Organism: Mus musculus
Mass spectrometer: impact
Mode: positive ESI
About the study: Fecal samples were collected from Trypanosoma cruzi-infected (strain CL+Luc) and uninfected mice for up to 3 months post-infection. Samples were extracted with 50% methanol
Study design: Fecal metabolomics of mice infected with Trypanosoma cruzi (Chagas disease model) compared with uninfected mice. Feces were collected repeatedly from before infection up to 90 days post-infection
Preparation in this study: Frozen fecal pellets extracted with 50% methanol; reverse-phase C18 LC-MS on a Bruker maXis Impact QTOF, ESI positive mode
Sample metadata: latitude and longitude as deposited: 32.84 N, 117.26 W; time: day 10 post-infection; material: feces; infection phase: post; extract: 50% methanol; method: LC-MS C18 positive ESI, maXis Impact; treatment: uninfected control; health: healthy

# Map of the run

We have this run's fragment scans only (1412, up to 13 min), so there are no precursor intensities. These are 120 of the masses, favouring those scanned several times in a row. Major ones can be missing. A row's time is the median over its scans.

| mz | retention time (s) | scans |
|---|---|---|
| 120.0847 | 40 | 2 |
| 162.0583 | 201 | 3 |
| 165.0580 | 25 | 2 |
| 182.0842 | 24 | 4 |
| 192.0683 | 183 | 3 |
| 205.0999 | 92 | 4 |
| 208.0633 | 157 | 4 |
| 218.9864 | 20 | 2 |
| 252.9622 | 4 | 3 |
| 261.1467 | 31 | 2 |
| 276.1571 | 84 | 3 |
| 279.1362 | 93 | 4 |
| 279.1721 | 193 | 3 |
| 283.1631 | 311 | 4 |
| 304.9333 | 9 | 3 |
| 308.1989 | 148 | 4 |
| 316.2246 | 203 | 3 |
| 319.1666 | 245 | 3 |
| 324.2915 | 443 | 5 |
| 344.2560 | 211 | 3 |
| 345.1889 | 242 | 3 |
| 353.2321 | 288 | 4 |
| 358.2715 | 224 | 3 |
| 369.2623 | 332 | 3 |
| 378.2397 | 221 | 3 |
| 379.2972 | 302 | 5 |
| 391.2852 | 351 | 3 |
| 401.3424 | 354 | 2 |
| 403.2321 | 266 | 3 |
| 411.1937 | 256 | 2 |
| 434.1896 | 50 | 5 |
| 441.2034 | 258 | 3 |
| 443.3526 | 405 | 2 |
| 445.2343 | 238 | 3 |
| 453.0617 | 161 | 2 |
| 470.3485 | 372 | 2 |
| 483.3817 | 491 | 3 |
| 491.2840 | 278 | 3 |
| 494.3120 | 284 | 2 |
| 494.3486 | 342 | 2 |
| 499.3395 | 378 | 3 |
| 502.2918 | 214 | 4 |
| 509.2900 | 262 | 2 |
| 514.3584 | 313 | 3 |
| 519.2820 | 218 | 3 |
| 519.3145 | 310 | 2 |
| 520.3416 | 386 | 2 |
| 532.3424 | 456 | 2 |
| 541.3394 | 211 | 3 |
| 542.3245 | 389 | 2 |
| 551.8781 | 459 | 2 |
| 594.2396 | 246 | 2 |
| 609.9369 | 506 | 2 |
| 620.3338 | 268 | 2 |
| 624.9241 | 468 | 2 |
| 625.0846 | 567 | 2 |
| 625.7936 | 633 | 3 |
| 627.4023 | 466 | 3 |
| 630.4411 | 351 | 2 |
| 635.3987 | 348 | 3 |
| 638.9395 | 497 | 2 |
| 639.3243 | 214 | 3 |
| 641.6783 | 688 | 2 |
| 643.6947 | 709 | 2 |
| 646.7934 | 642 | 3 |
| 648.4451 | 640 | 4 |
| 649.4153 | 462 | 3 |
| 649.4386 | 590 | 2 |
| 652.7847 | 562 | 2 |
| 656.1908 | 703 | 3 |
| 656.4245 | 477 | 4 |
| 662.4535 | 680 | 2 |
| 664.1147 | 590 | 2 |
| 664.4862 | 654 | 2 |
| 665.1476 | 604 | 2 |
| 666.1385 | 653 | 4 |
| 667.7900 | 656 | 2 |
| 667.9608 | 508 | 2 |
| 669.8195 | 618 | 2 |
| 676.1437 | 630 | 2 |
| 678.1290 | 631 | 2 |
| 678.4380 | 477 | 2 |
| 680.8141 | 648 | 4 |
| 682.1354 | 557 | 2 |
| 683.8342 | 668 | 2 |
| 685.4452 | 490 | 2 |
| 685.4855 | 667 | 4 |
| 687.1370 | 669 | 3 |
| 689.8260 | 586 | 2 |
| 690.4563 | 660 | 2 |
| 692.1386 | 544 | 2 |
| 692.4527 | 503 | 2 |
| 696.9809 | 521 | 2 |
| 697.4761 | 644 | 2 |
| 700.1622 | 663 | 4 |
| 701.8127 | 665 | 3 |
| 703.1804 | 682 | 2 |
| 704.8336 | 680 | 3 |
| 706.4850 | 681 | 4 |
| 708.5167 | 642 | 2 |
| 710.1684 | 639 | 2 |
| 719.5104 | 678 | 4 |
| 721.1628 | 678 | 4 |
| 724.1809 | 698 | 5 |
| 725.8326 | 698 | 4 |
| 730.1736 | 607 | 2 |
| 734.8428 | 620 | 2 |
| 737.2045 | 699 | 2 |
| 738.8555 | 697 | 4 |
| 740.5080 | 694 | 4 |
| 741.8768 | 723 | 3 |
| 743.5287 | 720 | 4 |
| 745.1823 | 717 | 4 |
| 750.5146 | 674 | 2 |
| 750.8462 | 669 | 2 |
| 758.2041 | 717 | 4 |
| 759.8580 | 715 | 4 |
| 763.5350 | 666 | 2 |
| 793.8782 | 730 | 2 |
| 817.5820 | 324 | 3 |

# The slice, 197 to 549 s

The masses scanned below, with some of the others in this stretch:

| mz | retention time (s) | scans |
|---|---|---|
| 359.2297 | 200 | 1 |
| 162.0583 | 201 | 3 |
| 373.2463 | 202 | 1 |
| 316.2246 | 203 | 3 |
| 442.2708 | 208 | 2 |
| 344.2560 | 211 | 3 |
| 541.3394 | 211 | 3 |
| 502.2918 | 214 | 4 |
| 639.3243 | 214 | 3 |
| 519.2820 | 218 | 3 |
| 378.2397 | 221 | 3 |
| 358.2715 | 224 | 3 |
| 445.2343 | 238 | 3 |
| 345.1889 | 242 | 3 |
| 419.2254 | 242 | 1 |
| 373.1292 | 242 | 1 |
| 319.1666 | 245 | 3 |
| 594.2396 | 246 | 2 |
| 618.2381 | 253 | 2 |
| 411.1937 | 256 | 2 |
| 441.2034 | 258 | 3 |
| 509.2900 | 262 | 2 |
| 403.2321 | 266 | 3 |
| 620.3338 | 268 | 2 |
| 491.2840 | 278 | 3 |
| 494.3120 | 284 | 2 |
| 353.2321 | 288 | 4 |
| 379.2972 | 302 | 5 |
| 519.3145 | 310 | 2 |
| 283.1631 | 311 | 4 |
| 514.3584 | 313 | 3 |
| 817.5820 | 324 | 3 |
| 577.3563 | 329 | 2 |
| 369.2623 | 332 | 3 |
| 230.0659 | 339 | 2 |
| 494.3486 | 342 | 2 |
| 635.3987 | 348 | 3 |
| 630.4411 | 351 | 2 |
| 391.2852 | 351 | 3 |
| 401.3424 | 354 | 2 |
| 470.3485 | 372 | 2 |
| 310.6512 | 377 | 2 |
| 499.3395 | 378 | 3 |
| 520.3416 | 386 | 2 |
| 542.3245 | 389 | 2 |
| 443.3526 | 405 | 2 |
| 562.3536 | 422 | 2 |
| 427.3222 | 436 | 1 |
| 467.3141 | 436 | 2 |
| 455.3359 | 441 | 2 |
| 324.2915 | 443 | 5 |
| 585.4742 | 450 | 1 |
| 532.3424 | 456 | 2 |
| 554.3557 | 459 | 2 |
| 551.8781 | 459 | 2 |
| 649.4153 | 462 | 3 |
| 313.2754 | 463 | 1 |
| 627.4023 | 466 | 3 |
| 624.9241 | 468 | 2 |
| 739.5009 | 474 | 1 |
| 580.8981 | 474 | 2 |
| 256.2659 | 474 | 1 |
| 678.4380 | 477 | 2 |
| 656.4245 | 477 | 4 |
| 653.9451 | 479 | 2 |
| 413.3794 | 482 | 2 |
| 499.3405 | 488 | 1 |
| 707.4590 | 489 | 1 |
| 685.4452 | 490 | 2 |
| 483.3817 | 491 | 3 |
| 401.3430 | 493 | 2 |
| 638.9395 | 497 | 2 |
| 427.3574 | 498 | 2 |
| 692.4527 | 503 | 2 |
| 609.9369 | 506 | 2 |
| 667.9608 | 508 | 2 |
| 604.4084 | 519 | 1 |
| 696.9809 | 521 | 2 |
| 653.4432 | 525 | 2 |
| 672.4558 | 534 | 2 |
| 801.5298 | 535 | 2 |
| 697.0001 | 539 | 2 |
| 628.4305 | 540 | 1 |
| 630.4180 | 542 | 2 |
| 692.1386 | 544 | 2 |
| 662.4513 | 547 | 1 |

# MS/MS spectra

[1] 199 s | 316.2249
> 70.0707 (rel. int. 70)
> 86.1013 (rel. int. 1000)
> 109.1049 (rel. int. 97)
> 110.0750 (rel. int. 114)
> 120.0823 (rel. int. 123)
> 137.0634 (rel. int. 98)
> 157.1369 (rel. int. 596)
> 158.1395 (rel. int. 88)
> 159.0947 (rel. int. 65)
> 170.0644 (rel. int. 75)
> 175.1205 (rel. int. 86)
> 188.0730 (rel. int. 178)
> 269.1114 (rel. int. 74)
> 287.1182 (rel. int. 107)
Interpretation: Best ion formula, uncertain: C15H30N3O4+. A better scan would help confirm this. Much of the strong signal is not assigned to this ion.

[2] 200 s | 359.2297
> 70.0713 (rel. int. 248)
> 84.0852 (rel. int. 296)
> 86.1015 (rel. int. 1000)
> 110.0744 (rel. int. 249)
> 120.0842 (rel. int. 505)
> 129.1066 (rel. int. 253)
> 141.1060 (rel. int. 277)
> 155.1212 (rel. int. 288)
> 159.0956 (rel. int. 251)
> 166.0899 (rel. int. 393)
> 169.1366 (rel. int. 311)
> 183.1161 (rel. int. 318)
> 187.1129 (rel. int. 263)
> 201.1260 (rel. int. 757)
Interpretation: Best ion formula, uncertain: C16H31N4O5+. A better scan would help confirm this. Much of the strong signal is not assigned to this ion.

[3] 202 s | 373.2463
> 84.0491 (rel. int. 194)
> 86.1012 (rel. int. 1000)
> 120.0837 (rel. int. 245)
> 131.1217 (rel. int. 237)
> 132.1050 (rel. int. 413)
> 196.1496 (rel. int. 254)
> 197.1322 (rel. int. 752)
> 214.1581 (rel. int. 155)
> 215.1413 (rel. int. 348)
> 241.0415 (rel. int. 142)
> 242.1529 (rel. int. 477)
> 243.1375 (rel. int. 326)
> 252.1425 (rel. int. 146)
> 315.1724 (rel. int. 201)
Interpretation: Likely formula C17H32N4O5 ([M+H]+, ion C17H33N4O5+). Much of the strong signal is not assigned to this ion.

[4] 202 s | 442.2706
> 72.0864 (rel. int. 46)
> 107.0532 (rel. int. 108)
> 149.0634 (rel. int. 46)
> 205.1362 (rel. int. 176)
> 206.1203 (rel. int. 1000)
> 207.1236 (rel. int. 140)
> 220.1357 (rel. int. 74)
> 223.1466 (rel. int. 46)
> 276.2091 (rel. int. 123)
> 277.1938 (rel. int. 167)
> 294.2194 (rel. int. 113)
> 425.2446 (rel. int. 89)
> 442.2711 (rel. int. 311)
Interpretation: Likely formula C25H35N3O4 ([M+H]+, ion C25H36N3O4+). (p = 0.88).
Fragment ions: 442.2711 C25H36N3O4+ precursor; 425.2446 C25H33N2O4+ (loss of NH3); 294.2194 C16H28N3O2+ (loss of C9H8O2); 277.1938 C16H25N2O2+ (loss of C9H11NO2); 276.2091 C16H26N3O+ (loss of C9H10O3); 223.1466 C12H19N2O2+; 220.1357 C13H18NO2+; 206.1203 C12H16NO2+; 205.1362 C12H17N2O+
Candidates for C25H35N3O4 [M+H]+, with the chance of each: NCCCCN(CCCNC(=O)CCc1ccc(O)cc1)C(=O)CCc1ccc(O)cc1 (in silico), p=0.11; O=C(CCc1ccc(O)cc1)NCCCCNCCCNC(=O)CCc1ccc(O)cc1 (in silico), p=0.05; none of these, p=0.84

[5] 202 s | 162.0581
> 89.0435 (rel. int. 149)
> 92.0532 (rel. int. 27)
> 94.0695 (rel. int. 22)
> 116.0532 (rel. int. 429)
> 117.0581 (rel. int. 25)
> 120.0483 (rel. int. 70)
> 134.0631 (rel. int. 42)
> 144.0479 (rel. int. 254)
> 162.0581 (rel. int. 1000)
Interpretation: Likely formula C6H11NO2S ([M+H]+, ion C6H12NO2S+). (p = 0.73).
Fragment ions: 162.0581 C6H12NO2S+ precursor; 144.0479 C6H10NOS+ (loss of H2O); 120.0483 C4H10NOS+ (loss of C2H2O); 116.0532 C5H10NS+ (loss of CH2O2); 92.0532 C3H10NS+ (loss of C3H2O2); 89.0435 C4H9S+ (loss of C2H3NO2)

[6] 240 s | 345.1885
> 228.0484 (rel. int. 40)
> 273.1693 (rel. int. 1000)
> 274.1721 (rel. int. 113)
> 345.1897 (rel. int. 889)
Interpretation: Best ion formula, uncertain: C21H29O2S+. A better scan would help confirm this. (p = 0.72).
Fragment ions: 345.1897 C21H29O2S+ precursor; 273.1693 C18H25S+ (loss of C3H4O2)
Candidates for C21H28O2S [M+H]+, with the chance of each: CC(=O)C1CCC2C3CC4SCC5(CCC(=O)C=C45)C3CCC12C, p=0.25; CC(=O)C1CCC2C3CC4=C5CC(=O)CCC5(CS4)C3CCC12C, p=0.05; none of these, p=0.70

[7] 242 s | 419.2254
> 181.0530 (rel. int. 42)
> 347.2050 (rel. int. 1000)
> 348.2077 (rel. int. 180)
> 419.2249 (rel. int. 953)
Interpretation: Likely formula C18H36O9 ([M+Na]+, ion C18H36NaO9+). (p = 0.87).
Fragment ions: 419.2249 C18H36NaO9+ precursor; 347.2050 C15H32NaO7+ (loss of C3H4O2)
Candidates for C18H36O9 [M+Na]+, with the chance of each: CCCOCCOCCOCCOCCOCCOCCOCCC(=O)O, p=0.06; O=C(O)CCOCCCOCCCOCCCOCCCOCC(O)CO (in silico), p=0.04; CC(C)OCCOCCOCCOCCOCCOCCOCCC(=O)O, p=0.04; COCCOCCOCCOCCOCCCOCCCOCCC(=O)O (in silico), p=0.03; none of these, p=0.83

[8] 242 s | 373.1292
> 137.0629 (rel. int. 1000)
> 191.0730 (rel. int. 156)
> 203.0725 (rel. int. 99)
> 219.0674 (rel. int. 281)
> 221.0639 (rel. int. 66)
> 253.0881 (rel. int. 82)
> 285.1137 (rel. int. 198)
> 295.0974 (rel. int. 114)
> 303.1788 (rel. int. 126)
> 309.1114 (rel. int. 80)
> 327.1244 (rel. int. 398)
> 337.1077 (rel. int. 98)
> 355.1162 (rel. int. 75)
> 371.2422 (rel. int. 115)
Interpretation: Best ion formula, uncertain: C20H21O7+. Much of the strong signal is not assigned to this ion.

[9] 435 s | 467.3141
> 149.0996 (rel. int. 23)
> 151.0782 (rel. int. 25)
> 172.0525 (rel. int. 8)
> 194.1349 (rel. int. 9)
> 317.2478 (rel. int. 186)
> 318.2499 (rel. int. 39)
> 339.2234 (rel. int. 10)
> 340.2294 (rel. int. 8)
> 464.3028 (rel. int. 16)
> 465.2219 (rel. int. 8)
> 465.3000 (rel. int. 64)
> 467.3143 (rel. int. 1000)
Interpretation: Best ion formula, uncertain: C28H44NaO4+. A better scan would help confirm this. (p = 0.82)

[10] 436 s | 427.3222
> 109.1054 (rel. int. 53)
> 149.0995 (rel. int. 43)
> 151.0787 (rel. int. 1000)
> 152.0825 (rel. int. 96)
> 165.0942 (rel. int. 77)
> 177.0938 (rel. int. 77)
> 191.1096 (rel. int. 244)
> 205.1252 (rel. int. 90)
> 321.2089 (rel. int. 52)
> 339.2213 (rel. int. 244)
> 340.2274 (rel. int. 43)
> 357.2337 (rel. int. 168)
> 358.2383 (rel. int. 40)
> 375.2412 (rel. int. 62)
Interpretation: Likely formula C28H42O3 ([M+H]+, ion C28H43O3+). Much of the strong signal is not assigned to this ion.

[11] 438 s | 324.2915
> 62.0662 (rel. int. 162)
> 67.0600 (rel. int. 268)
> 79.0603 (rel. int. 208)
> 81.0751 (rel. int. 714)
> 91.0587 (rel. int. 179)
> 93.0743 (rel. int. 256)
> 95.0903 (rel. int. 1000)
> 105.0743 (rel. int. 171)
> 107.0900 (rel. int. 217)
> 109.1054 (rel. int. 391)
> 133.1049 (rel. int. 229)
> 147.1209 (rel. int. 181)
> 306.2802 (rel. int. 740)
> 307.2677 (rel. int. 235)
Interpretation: Ion formula C20H38NO2+; adduct and structure open. A better scan would help confirm this. Much of the strong signal is not assigned to this ion.

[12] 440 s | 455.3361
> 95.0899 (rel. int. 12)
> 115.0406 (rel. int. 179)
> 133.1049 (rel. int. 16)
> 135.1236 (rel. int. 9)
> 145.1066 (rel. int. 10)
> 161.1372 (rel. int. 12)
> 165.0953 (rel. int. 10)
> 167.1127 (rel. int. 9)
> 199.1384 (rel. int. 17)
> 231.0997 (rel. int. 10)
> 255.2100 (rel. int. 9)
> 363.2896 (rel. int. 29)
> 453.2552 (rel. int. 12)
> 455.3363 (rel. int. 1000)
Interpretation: Likely formula C24H48O6 ([M+Na]+, ion C24H48NaO6+). (p = 0.93). Class: Fatty Acyls. A better scan would help confirm this.
Fragment ions: 455.3363 C24H48NaO6+ precursor; 115.0406 C5H7O3+

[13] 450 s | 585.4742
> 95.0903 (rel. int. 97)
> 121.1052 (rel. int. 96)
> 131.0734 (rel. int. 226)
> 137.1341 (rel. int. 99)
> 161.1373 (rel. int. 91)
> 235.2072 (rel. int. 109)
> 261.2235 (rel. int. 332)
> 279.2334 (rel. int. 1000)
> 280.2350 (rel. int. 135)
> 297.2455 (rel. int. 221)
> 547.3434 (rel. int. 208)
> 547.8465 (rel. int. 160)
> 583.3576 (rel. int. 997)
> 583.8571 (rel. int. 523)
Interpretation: Best ion formula, uncertain: C34H65O7+. A better scan would help confirm this. Much of the strong signal is not assigned to this ion.

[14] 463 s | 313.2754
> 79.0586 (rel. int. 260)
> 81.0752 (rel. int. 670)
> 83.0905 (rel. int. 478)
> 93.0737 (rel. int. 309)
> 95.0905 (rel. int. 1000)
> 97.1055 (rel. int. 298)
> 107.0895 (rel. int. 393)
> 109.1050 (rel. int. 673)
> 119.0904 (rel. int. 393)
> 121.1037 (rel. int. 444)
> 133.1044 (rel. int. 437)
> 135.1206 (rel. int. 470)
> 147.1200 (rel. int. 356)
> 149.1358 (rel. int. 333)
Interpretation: Best ion formula, uncertain: C19H37O3+. Much of the strong signal is not assigned to this ion.

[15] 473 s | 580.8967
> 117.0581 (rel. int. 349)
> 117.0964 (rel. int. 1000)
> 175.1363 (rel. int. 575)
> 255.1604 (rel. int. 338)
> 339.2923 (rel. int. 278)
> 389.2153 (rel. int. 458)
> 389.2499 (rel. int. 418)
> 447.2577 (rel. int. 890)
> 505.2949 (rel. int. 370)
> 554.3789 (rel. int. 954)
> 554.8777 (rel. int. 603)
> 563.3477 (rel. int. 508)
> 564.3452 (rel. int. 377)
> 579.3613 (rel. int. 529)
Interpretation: Unassigned.

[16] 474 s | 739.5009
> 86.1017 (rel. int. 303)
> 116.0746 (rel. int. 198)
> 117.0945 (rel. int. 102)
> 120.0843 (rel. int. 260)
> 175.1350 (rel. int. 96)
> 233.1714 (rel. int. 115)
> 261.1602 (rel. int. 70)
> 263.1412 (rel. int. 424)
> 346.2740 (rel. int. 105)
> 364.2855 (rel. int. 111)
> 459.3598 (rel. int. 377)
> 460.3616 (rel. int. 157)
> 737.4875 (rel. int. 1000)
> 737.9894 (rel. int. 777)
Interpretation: Best ion formula, uncertain: C42H67N4O7+. A better scan would help confirm this.

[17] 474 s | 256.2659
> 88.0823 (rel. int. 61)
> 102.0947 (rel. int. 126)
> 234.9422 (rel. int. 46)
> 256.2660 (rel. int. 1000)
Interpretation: Best ion formula, uncertain: C16H34NO+. A better scan would help confirm this.

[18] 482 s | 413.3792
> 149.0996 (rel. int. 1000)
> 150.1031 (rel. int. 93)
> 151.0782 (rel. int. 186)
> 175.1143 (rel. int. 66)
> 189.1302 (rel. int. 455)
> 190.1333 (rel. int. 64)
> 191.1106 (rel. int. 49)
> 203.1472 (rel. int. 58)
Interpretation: Best ion formula, uncertain: C29H49O+. A better scan would help confirm this. Much of the strong signal is not assigned to this ion.

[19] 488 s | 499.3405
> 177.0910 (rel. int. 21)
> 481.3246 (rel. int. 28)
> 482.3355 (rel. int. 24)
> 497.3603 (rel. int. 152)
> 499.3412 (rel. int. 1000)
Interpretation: Best ion formula, uncertain: C29H48NaO5+. A better scan would help confirm this.

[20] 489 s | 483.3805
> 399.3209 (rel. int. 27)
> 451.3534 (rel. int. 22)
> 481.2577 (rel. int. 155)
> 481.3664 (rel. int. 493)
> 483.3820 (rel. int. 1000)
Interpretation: Best ion formula, uncertain: C30H52NaO3+. A better scan would help confirm this.

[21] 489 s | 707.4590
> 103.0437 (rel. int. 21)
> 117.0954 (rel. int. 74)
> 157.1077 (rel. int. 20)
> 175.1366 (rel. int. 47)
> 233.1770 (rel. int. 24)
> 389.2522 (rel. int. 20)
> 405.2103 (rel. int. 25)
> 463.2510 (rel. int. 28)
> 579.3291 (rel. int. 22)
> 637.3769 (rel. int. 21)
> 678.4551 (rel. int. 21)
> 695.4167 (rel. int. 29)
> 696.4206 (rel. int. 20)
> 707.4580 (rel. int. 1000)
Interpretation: Best ion formula, uncertain: C34H68NaO13+. A better scan would help confirm this.

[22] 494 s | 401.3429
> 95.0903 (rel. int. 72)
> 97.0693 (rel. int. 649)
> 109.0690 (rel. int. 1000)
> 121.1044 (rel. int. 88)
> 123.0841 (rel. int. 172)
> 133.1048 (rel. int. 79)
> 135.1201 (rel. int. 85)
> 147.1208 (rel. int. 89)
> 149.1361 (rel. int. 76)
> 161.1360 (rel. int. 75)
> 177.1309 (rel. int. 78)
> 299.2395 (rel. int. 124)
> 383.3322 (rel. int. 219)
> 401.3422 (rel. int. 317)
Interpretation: Likely formula C27H44O2 ([M+H]+, ion C27H45O2+). Much of the strong signal is not assigned to this ion.

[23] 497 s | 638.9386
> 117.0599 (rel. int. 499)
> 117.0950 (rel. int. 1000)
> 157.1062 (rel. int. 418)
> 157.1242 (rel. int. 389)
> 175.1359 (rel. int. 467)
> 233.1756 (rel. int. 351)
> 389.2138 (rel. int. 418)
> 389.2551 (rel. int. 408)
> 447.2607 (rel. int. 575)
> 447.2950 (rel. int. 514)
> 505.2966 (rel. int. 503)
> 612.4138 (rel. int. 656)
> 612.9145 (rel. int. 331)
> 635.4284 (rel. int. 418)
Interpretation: Unassigned.

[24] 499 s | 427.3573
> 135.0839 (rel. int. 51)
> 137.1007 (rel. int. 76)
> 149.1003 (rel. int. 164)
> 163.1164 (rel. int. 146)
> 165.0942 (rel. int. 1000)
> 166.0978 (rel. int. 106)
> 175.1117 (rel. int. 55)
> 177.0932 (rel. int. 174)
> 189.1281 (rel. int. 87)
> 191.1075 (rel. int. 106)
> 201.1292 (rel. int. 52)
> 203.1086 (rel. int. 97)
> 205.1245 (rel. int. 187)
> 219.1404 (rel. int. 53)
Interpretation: Ion formula C29H47O2+; adduct and structure open. A better scan would help confirm this. Much of the strong signal is not assigned to this ion.

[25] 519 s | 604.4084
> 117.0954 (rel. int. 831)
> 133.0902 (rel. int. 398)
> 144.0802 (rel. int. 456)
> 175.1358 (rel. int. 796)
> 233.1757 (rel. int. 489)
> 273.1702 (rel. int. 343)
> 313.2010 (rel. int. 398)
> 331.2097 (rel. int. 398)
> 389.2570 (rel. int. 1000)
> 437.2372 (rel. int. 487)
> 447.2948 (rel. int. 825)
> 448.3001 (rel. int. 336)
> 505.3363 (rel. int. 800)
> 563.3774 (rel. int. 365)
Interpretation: Best ion formula, uncertain: C28H62NO10S+. The call may need more than this one scan.

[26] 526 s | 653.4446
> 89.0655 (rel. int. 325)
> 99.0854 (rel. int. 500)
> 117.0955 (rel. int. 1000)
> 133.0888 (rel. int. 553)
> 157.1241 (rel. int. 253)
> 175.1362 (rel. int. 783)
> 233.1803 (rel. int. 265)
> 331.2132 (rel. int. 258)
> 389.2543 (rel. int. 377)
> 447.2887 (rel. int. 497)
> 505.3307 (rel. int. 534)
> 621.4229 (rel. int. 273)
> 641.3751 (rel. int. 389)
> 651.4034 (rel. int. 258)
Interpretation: Neutral losses: CH4O to 621.4229.

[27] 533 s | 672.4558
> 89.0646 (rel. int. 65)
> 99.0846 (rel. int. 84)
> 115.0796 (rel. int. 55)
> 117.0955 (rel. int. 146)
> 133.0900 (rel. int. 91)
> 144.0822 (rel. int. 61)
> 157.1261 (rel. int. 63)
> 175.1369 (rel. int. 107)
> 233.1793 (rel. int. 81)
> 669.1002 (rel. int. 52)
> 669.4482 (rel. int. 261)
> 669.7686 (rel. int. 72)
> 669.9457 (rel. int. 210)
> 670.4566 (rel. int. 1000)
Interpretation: Best ion formula, uncertain: C32H66NO13+. The call may need more than this one scan. Much of the strong signal is not assigned to this ion.

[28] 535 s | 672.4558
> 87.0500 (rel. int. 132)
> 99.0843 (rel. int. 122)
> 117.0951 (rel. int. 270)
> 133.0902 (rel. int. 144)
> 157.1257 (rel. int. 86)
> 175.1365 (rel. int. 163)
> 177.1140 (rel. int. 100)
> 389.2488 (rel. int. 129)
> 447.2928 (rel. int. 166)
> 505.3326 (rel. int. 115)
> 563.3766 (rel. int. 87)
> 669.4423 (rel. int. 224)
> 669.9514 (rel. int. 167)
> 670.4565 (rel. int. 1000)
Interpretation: Best ion formula, uncertain: C32H66NO13+. The call may need more than this one scan. Much of the strong signal is not assigned to this ion.

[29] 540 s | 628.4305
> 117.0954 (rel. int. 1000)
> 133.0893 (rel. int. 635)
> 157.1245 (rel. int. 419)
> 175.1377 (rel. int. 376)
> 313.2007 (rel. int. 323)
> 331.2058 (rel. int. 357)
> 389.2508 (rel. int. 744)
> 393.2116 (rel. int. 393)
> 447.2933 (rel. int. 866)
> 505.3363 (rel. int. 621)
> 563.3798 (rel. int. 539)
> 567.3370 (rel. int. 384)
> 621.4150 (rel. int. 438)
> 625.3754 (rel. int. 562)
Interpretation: Likely siloxane background ion. A better scan would help confirm this. (p = 0.93)

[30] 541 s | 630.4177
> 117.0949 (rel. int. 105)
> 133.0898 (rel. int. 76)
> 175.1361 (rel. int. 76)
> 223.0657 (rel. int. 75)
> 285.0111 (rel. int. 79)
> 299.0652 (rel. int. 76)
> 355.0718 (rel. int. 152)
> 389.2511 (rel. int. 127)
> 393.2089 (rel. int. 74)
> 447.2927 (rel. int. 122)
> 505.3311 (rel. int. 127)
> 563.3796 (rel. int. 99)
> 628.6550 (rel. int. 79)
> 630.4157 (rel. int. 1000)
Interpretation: Likely siloxane background ion. A better scan would help confirm this. (p = 0.93)

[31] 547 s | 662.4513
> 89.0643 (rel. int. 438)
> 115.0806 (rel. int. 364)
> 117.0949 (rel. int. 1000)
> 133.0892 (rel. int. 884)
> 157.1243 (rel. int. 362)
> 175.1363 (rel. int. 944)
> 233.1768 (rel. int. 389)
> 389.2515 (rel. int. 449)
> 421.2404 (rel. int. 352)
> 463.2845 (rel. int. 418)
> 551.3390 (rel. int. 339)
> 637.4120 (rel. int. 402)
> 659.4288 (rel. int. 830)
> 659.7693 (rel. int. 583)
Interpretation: Best ion formula, uncertain: C34H64NO11+. The call may need more than this one scan.

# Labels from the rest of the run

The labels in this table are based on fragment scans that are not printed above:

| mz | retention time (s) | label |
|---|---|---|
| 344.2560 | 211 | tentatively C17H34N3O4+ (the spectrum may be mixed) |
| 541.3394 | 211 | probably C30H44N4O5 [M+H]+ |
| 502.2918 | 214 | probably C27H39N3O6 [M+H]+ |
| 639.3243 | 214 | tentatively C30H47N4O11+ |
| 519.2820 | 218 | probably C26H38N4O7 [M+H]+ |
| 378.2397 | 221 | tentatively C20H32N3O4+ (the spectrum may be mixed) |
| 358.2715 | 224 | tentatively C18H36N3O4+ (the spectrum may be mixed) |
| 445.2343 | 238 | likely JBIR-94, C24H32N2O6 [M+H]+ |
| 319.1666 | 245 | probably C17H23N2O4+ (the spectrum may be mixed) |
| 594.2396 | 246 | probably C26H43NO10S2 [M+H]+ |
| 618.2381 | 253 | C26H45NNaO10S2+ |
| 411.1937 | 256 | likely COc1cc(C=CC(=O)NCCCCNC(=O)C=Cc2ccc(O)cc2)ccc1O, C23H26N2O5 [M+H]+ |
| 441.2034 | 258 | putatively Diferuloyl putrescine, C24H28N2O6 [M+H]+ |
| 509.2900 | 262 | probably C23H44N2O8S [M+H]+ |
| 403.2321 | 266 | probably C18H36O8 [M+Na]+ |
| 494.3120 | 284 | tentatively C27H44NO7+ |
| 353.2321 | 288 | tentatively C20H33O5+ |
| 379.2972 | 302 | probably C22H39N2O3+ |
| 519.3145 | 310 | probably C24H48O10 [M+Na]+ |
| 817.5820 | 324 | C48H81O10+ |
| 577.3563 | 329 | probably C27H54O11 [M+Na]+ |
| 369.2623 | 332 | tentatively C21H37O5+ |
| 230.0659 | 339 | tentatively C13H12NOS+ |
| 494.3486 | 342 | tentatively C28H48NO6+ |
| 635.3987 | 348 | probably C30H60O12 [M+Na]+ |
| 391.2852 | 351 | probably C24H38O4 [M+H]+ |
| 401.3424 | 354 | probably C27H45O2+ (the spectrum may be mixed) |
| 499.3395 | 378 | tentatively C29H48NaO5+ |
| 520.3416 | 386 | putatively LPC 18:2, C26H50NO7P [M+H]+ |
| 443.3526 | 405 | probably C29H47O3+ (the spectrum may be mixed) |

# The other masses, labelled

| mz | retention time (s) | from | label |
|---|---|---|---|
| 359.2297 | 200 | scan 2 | tentatively C16H31N4O5+ (the spectrum may be mixed) |
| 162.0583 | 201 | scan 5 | probably C6H11NO2S [M+H]+ |
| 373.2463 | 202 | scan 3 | probably C17H32N4O5 [M+H]+ (the spectrum may be mixed) |
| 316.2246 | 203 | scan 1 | tentatively C15H30N3O4+ (the spectrum may be mixed) |
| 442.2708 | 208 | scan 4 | probably C25H35N3O4 [M+H]+ |
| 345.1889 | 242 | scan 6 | tentatively C21H29O2S+ |
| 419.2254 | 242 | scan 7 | probably C18H36O9 [M+Na]+ |
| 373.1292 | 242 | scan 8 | tentatively C20H21O7+ (the spectrum may be mixed) |
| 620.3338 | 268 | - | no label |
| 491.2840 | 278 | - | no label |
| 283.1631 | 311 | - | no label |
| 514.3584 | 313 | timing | probably [M+NH4]+ of the molecule that gives 519.3145 (C24H48O10) |
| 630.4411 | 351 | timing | probably [M+NH4]+ of the molecule that gives 635.3987 (C30H60O12) |
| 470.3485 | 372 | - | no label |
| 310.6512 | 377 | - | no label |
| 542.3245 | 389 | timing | probably [M+Na]+ of the molecule that gives 520.3416 (putatively LPC 18:2) |
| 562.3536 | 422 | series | likely a PEG-type polymer or detergent, one of a series 44.026 Da apart in neutral mass |
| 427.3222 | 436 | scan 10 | probably C28H42O3 [M+H]+ (the spectrum may be mixed) |
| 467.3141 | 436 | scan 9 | tentatively C28H44NaO4+ |
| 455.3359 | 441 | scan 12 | probably C24H48O6 [M+Na]+ |
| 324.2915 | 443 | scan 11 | probably C20H38NO2+ (the spectrum may be mixed) |
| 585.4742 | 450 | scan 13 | tentatively C34H65O7+ (the spectrum may be mixed) |
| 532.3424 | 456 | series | likely a PEG-type polymer or detergent, one of a series 44.026 Da apart in neutral mass |
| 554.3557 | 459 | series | likely a PEG-type polymer or detergent, one of a series 44.026 Da apart in neutral mass |
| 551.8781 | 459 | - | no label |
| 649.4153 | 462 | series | likely a PEG-type polymer or detergent, one of a series 44.026 Da apart in neutral mass |
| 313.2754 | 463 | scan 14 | tentatively C19H37O3+ (the spectrum may be mixed) |
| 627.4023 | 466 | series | likely a PEG-type polymer or detergent, one of a series 44.026 Da apart in neutral mass |
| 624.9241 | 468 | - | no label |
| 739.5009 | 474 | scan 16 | tentatively C42H67N4O7+ |
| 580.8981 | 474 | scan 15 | no label |
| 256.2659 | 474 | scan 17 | tentatively C16H34NO+ |
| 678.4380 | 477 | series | likely a PEG-type polymer or detergent, one of a series 44.026 Da apart in neutral mass |
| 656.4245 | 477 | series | likely a PEG-type polymer or detergent, one of a series 44.026 Da apart in neutral mass |
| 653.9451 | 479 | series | likely a PEG-type polymer or detergent, one of a series 44.026 Da apart in neutral mass |
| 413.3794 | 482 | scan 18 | tentatively C29H49O+ (the spectrum may be mixed) |
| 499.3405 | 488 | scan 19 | tentatively C29H48NaO5+ |
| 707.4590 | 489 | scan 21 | tentatively C34H68NaO13+, in a PEG-type series, so probably a contaminant |
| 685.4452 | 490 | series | likely a PEG-type polymer or detergent, one of a series 44.026 Da apart in neutral mass |
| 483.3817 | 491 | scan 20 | tentatively C30H52NaO3+ |
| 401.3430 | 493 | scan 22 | probably C27H44O2 [M+H]+ (the spectrum may be mixed) |
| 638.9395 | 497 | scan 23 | no label |
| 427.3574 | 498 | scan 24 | probably C29H47O2+ (the spectrum may be mixed) |
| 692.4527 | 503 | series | likely a PEG-type polymer or detergent, one of a series 44.026 Da apart in neutral mass |
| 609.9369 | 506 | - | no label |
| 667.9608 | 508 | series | likely a PEG-type polymer or detergent, one of a series 44.026 Da apart in neutral mass |
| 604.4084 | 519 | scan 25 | tentatively C28H62NO10S+ |
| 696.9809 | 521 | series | likely a PEG-type polymer or detergent, one of a series 44.026 Da apart in neutral mass |
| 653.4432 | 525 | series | likely a PEG-type polymer or detergent, one of a series 44.026 Da apart in neutral mass |
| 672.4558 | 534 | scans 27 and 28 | tentatively C32H66NO13+ (the spectrum may be mixed) |
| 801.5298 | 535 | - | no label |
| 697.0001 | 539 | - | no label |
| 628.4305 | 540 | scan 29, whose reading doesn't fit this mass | likely a PEG-type polymer or detergent, one of a series 44.026 Da apart in neutral mass |
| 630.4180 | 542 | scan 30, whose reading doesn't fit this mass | no label |
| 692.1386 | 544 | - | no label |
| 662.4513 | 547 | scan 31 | tentatively C34H64NO11+, in a PEG-type series, so probably a contaminant |

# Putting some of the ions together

- At 310 s, 2 masses probably come from one molecule, C24H48O10: 519.3145 [M+Na]+ and 514.3584 [M+NH4]+.
- At 348 s, 2 masses probably come from one molecule, C30H60O12: 635.3987 [M+Na]+ and 630.4411 [M+NH4]+.
- At 386 s, 2 masses probably come from one molecule, putatively LPC 18:2 (C26H50NO7P): 520.3416 [M+H]+ and 542.3245 [M+Na]+.